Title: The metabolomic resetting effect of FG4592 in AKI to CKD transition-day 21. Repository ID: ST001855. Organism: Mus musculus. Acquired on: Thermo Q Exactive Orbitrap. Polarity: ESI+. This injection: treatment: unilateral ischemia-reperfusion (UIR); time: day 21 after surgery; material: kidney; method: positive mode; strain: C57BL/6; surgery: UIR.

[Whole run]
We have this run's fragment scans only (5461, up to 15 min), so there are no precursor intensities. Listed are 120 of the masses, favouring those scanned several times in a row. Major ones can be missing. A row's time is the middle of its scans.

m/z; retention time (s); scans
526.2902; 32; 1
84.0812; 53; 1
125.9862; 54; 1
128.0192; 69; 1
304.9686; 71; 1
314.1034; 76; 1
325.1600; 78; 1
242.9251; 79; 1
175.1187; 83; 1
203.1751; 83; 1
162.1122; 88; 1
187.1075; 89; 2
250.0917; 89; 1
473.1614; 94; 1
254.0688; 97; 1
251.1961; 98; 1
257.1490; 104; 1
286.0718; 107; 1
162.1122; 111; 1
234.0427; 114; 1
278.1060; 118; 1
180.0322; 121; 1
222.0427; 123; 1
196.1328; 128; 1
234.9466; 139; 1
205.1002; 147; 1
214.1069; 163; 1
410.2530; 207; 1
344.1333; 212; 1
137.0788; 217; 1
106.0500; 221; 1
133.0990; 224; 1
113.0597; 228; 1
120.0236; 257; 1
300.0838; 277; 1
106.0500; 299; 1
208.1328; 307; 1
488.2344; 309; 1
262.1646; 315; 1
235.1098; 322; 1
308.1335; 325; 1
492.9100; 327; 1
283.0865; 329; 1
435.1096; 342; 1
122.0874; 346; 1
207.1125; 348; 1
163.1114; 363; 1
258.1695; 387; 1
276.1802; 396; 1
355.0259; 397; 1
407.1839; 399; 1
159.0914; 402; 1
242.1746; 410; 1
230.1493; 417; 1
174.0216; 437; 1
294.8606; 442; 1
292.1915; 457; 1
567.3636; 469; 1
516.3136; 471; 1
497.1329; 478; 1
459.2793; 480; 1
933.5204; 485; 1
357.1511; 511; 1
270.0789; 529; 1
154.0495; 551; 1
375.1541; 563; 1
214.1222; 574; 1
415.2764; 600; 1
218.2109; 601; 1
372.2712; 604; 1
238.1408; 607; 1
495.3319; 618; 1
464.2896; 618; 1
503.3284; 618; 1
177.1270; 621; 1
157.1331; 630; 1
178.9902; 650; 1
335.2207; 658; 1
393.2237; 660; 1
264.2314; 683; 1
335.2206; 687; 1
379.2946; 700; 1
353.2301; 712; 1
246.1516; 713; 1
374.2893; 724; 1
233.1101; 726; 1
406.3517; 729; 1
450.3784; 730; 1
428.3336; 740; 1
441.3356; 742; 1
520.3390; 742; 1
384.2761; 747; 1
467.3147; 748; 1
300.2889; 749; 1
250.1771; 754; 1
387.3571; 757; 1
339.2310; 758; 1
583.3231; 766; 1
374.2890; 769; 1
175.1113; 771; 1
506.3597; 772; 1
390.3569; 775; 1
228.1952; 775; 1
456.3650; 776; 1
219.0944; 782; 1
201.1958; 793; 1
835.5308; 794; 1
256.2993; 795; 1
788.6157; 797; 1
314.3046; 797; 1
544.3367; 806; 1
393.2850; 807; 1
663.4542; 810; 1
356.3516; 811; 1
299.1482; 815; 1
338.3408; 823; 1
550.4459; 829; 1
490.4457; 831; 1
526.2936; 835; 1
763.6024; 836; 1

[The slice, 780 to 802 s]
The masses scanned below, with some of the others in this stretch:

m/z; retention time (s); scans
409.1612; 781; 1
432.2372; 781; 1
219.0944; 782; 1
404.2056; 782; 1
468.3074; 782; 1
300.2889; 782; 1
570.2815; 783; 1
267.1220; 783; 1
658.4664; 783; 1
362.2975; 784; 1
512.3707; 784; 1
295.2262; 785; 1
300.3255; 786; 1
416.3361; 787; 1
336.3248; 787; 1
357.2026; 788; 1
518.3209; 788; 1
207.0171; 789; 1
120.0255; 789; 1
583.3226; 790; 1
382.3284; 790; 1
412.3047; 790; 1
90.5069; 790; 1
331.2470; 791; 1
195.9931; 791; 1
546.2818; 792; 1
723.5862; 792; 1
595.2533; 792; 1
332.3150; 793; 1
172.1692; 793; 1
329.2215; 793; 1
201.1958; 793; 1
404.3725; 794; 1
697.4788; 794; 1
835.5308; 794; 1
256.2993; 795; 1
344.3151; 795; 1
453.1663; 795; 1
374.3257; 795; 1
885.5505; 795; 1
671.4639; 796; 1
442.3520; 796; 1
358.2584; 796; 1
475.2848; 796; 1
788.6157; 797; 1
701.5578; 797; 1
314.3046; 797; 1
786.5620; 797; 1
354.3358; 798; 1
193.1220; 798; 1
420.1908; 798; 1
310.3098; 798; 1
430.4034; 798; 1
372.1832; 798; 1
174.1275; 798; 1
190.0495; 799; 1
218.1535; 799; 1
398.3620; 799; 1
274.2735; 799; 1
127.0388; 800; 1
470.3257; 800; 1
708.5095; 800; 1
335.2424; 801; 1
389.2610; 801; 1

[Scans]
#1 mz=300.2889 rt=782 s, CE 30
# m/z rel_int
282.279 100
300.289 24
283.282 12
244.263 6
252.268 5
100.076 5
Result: Lipid SPB 18:1;O2 (C18H37NO2, [M+H]+), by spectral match. The places of the oxygens and of any double bond are not determined.
Peak assignments: 282.279: C18H36NO+ loss of H2O | 300.289: C18H38NO2+ (precursor)

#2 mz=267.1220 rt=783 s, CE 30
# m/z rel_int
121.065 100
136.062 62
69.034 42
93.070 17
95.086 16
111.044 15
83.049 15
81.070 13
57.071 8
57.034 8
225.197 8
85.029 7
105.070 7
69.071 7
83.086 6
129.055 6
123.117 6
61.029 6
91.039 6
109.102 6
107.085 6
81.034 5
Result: The ion is C14H19O5+. (p = 0.93).
Peak assignments: 57.034: C3H5O+ | 57.071: C4H9+ | 61.029: C2H5O2+ | 69.034: C4H5O+ | 69.071: C5H9+ | 81.034: C5H5O+ | 81.070: C6H9+ | 83.049: C5H7O+ | 83.086: C6H11+ | 85.029: C4H5O2+ | 91.039: C3H7O3+ | 93.070: C7H9+ | 95.086: C7H11+ | 105.070: C8H9+ | 107.085: C8H11+ | 109.102: C8H13+ | 111.044: C6H7O2+ | 121.065: C8H9O+ | 123.117: C9H15+ | 129.055: C6H9O3+

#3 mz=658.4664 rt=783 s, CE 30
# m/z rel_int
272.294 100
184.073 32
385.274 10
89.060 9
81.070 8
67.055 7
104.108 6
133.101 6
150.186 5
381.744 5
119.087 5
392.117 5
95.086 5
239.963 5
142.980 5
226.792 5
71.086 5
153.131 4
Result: Fragments with one fitting formula: 133.101 C10H13+, 104.108 C5H14NO+, 89.060 C4H9O2+, 81.070 C6H9+.

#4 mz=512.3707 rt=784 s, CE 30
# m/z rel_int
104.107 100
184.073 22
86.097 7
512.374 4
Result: C25H55NO7P+; most likely C25H54NO7P as [M+H]+. No structure assigned. (p = 0.97).
Possible structures for C25H54NO7P [M+H]+ (probability): 1-O-(2-methoxyhexadecyl)-glycerol-3-phosphocholine, CCCCCCCCCCCCCCC(COCC(O)COP(=O)([O-])OCC[N+](C)(C)C)OC (0.47) | not listed (0.53)
Peak assignments: 86.097: C5H12N+ | 104.107: C5H14NO+ | 184.073: C5H15NO4P+ | 512.374: C25H55NO7P+ (precursor)

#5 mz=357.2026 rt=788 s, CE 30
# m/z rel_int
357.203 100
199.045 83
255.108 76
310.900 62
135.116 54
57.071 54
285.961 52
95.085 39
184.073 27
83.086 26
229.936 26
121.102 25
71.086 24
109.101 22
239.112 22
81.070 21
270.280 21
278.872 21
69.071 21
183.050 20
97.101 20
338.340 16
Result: Fragments with one fitting formula: 121.102 C9H13+, 109.101 C8H13+, 97.101 C7H13+, 95.085 C7H11+, 81.070 C6H9+, 71.086 C5H11+.

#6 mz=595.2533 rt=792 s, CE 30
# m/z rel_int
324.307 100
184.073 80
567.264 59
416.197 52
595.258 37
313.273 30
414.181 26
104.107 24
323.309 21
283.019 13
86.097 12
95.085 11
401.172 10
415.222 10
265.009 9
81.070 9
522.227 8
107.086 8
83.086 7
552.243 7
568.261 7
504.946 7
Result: Fragments with one fitting formula: 107.086 C8H11+, 104.107 C5H14NO+, 95.085 C7H11+, 86.097 C5H12N+, 83.086 C6H11+, 81.070 C6H9+.

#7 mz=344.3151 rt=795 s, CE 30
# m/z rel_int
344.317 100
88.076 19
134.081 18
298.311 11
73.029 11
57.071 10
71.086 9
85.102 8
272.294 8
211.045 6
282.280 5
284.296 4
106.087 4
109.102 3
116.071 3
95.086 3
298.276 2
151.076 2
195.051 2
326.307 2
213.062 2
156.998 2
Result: The ion is C20H42NO3+. (p = 0.96).
Peak assignments: 57.071: C4H9+ | 71.086: C5H11+ | 73.029: C3H5O2+ | 85.102: C6H13+ | 88.076: C4H10NO+ | 95.086: C7H11+ | 106.087: C4H12NO2+ | 109.102: C8H13+ | 116.071: C5H10NO2+ | 134.081: C5H12NO3+ | 272.294: C17H38NO+ loss of C3H4O2 | 282.280: C18H36NO+ loss of C2H6O2 | 284.296: C18H38NO+ loss of C2H4O2 | 298.311: C19H40NO+ loss of CH2O2 | 344.317: C20H42NO3+ (precursor)

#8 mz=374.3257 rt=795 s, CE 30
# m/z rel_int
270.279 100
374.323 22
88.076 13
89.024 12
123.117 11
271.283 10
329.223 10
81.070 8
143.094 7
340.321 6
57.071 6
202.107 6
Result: Tentative composition C21H44NO4+. (p = 0.89).
Peak assignments: 57.071: C4H9+ | 81.070: C6H9+ | 88.076: C4H10NO+ | 89.024: C3H5O3+ | 123.117: C9H15+ | 270.279: C17H36NO+ | 374.323: C21H44NO4+ (precursor)

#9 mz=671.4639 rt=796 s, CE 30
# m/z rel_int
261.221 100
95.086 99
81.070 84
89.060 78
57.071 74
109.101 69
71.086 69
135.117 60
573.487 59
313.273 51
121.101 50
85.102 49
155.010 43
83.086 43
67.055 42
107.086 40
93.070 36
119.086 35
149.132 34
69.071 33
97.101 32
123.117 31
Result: The ion is C37H68O8P+. (p = 0.99).
Peak assignments: 57.071: C4H9+ | 67.055: C5H7+ | 69.071: C5H9+ | 71.086: C5H11+ | 81.070: C6H9+ | 83.086: C6H11+ | 85.102: C6H13+ | 93.070: C7H9+ | 95.086: C7H11+ | 97.101: C7H13+ | 107.086: C8H11+ | 109.101: C8H13+ | 119.086: C9H11+ | 121.101: C9H13+ | 123.117: C9H15+ | 135.117: C10H15+ | 149.132: C11H17+ | 155.010: C3H8O5P+ | 573.487: C37H65O4+ loss of H3PO4

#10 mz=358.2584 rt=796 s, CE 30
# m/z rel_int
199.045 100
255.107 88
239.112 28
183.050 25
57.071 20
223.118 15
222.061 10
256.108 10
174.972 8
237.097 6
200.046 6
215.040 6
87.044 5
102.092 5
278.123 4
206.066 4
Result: Fragments with one fitting formula: 102.092 C5H12NO+, 87.044 C4H7O2+.

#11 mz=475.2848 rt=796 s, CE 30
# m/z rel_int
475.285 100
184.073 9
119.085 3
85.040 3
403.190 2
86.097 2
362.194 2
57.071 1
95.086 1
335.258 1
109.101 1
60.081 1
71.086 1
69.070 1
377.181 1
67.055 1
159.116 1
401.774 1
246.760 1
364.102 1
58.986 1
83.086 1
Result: Fragments with one fitting formula: 119.085 C9H11+, 109.101 C8H13+, 95.086 C7H11+, 86.097 C5H12N+, 85.040 C3H5N2O+, 83.086 C6H11+, 71.086 C5H11+, 69.070 C5H9+.

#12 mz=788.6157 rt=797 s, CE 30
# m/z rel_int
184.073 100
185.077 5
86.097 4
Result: C44H87NO8P+; most likely C44H86NO8P as [M+H]+. No structure assigned. (p = 0.99). Class: Glycerophospholipids.
Peak assignments: 86.097: C5H12N+ | 184.073: C5H15NO4P+

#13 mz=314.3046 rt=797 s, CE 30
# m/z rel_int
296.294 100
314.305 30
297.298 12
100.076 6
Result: C19H40NO2+; most likely C19H39NO2 as [M+H]+. No structure assigned. (p = 0.90).
Peak assignments: 100.076: C5H10NO+ | 296.294: C19H38NO+ loss of H2O | 314.305: C19H40NO2+ (precursor)

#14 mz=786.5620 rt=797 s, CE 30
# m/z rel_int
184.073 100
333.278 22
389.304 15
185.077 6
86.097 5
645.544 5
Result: Probably PE 38:3;O, C43H80NO9P, as [M+H]+. (p = 0.80).
Peak assignments: 86.097: C5H12N+ | 184.073: C5H15NO4P+

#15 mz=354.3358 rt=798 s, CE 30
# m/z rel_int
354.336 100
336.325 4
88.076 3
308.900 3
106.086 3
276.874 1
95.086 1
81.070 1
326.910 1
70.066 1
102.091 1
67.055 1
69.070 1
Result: The ion is C22H44NO2+. (p = 0.99).
Peak assignments: 67.055: C5H7+ | 69.070: C5H9+ | 70.066: C4H8N+ | 81.070: C6H9+ | 88.076: C4H10NO+ | 95.086: C7H11+ | 102.091: C5H12NO+ | 106.086: C4H12NO2+ | 354.336: C22H44NO2+ (precursor)

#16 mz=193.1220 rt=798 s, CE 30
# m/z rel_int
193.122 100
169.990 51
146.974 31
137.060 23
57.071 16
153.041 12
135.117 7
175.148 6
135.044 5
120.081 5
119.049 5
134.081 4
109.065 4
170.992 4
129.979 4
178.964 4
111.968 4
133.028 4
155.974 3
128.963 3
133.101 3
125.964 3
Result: C12H17O2+; most likely C12H16O2 as [M+H]+. No structure assigned. The spectrum may be mixed.

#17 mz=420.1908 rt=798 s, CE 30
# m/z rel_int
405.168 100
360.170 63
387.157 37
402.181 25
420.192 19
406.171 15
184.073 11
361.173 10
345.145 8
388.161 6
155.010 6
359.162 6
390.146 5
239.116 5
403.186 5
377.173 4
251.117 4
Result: C24H26N3O4+; most likely C24H25N3O4 as [M+H]+. No structure assigned.

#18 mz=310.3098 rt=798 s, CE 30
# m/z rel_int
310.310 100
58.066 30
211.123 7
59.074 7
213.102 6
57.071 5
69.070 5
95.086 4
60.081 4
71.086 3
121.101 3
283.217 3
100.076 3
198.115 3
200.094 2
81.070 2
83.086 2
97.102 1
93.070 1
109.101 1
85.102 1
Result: The ion is C20H40NO+. (p = 0.90).
Peak assignments: 57.071: C4H9+ | 58.066: C3H8N+ | 60.081: C3H10N+ | 69.070: C5H9+ | 71.086: C5H11+ | 81.070: C6H9+ | 83.086: C6H11+ | 85.102: C6H13+ | 93.070: C7H9+ | 95.086: C7H11+ | 97.102: C7H13+ | 100.076: C5H10NO+ | 109.101: C8H13+ | 121.101: C9H13+ | 310.310: C20H40NO+ (precursor)

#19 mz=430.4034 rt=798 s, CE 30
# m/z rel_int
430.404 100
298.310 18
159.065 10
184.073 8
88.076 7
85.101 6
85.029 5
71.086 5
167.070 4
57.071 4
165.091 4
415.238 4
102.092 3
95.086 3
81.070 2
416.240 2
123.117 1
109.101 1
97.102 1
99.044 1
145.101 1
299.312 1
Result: Fragments with one fitting formula: 159.065 C7H11O4+, 123.117 C9H15+, 109.101 C8H13+, 102.092 C5H12NO+, 99.044 C5H7O2+, 97.102 C7H13+, 95.086 C7H11+, 88.076 C4H10NO+, 85.101 C6H13+, 85.029 C4H5O2+, 81.070 C6H9+, 71.086 C5H11+.

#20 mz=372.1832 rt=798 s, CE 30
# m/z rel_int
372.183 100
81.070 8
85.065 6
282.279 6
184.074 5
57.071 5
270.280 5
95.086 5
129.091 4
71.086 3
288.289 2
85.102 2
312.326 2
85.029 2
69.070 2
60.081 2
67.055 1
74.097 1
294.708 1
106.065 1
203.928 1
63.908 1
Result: Fragments with one fitting formula: 129.091 C7H13O2+, 95.086 C7H11+, 85.102 C6H13+, 85.065 C5H9O+, 85.029 C4H5O2+, 81.070 C6H9+, 74.097 C4H12N+, 71.086 C5H11+, 69.070 C5H9+.

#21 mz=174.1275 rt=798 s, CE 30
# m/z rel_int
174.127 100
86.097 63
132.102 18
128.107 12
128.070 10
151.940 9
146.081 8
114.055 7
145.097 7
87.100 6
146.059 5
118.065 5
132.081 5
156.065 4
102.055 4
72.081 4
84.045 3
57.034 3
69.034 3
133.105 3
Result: Tentative composition C12H16N+.

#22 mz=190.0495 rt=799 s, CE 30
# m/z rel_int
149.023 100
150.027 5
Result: Tentative composition C10H8NO3+. (p = 0.57).
Peak assignments: 149.023: C8H5O3+ loss of C2H3N

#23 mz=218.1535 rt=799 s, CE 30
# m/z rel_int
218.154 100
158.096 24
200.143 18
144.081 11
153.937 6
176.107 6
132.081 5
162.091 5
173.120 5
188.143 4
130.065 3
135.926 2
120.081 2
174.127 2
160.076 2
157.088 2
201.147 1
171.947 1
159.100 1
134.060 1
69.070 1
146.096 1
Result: C14H20NO+; most likely C14H19NO as [M+H]+. No structure assigned. (p = 0.87).
Peak assignments: 69.070: C5H9+ | 120.081: C8H10N+ loss of C6H10O | 130.065: C9H8N+ loss of C5H12O | 132.081: C9H10N+ loss of C5H10O | 134.060: C8H8NO+ loss of C6H12 | 144.081: C10H10N+ loss of C4H10O | 146.096: C10H12N+ loss of C4H8O | 158.096: C11H12N+ loss of C3H8O | 160.076: C10H10NO+ loss of C4H10 | 162.091: C10H12NO+ loss of C4H8 | 173.120: C12H15N+• | 174.127: C12H16N+ loss of C2H4O | 176.107: C11H14NO+ loss of C3H6 | 188.143: C13H18N+ loss of CH2O | 200.143: C14H18N+ loss of H2O | 218.154: C14H20NO+ (precursor)

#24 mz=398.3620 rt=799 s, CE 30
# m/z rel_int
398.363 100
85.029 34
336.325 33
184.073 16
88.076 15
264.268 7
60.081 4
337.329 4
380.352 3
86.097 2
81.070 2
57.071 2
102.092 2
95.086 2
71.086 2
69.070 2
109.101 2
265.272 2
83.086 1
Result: Fragments with one fitting formula: 102.092 C5H12NO+, 95.086 C7H11+, 88.076 C4H10NO+, 86.097 C5H12N+, 85.029 C4H5O2+, 81.070 C6H9+, 71.086 C5H11+.

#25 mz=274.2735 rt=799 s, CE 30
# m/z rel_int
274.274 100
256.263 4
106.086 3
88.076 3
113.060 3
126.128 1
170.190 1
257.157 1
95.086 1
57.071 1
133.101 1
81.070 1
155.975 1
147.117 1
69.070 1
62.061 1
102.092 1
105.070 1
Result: The ion is C16H36NO2+. (p = 1.00).
Peak assignments: 57.071: C4H9+ | 69.070: C5H9+ | 81.070: C6H9+ | 95.086: C7H11+ | 170.190: C11H24N+ | 274.274: C16H36NO2+ (precursor)

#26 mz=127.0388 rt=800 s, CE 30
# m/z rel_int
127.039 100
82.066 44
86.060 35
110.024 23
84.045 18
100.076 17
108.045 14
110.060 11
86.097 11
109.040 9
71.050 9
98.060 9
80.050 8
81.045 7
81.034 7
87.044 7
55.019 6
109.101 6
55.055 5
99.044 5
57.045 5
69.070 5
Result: Fragments with one fitting formula: 99.044 C5H7O2+, 87.044 C4H7O2+, 81.045 C4H5N2+, 81.034 C5H5O+, 71.050 C4H7O+. The spectrum may be mixed.

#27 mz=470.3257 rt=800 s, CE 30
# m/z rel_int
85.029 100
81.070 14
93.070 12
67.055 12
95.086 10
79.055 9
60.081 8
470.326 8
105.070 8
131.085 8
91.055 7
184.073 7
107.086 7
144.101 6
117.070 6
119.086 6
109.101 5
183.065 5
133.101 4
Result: The ion is C29H44NO4+. (p = 0.99). Class: Fatty Acyls.
Peak assignments: 60.081: C3H10N+ | 67.055: C5H7+ | 79.055: C6H7+ | 81.070: C6H9+ | 85.029: C4H5O2+ | 91.055: C7H7+ | 93.070: C7H9+ | 95.086: C7H11+ | 105.070: C8H9+ | 107.086: C8H11+ | 109.101: C8H13+ | 117.070: C9H9+ | 119.086: C9H11+ | 131.085: C10H11+ | 133.101: C10H13+ | 144.101: C7H14NO2+ | 183.065: C9H11O4+ | 470.326: C29H44NO4+ (precursor)

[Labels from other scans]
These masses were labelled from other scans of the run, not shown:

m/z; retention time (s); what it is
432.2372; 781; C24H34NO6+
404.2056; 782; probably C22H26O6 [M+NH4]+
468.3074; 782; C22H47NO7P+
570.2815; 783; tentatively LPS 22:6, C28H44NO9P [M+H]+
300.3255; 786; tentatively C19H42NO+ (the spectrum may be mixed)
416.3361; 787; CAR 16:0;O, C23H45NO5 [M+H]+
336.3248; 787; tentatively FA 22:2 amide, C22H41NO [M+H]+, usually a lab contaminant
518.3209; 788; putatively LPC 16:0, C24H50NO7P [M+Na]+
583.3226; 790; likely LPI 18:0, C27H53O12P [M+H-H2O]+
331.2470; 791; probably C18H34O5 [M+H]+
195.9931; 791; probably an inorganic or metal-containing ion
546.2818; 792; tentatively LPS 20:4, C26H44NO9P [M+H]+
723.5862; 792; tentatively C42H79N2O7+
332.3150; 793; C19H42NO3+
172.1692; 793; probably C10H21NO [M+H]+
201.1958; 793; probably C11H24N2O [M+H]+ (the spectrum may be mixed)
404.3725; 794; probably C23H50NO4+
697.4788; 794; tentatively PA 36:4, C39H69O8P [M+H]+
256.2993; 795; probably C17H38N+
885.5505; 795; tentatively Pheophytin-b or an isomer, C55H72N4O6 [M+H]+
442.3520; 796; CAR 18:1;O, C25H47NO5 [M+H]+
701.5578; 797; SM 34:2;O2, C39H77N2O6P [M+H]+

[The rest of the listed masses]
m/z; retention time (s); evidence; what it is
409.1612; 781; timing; probably [M+Na]+ of the molecule that gives 404.2056 (C22H26O6)
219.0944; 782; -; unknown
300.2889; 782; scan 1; putatively SPB 18:1;O2, C18H37NO2 [M+H]+
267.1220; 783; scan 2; C14H19O5+
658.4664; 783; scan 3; unknown
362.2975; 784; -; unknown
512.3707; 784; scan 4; probably C25H54NO7P [M+H]+
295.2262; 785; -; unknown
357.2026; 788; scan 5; unknown
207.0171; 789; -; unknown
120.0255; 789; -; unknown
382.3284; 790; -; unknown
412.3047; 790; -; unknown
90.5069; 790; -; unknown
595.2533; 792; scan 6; unknown
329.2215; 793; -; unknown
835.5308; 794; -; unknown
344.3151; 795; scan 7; C20H42NO3+
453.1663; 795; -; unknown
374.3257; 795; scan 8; tentatively C21H44NO4+
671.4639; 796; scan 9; C37H68O8P+
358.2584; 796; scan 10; unknown
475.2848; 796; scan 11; unknown
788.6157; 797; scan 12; probably C44H86NO8P [M+H]+
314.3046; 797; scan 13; probably C19H39NO2 [M+H]+
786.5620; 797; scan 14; likely PE 38:3;O, C43H80NO9P [M+H]+
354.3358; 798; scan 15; C22H44NO2+
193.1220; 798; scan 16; probably C12H16O2 [M+H]+ (the spectrum may be mixed)
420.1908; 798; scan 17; probably C24H25N3O4 [M+H]+
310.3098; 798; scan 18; C20H40NO+
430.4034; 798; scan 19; unknown
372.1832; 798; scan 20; unknown
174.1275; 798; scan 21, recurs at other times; tentatively C12H16N+ (perhaps background, or a peak's tail)
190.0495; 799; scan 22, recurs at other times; tentatively C10H8NO3+ (perhaps background, or a peak's tail)
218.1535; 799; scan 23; probably C14H19NO [M+H]+
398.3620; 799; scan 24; unknown
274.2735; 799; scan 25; C16H36NO2+
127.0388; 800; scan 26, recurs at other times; unknown (perhaps background, or a peak's tail)
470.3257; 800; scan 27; C29H44NO4+
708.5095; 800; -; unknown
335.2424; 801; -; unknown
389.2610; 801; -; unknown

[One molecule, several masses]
- At 782 s, 2 masses probably come from one molecule, C22H26O6: 404.2056 [M+NH4]+ and 409.1612 [M+Na]+.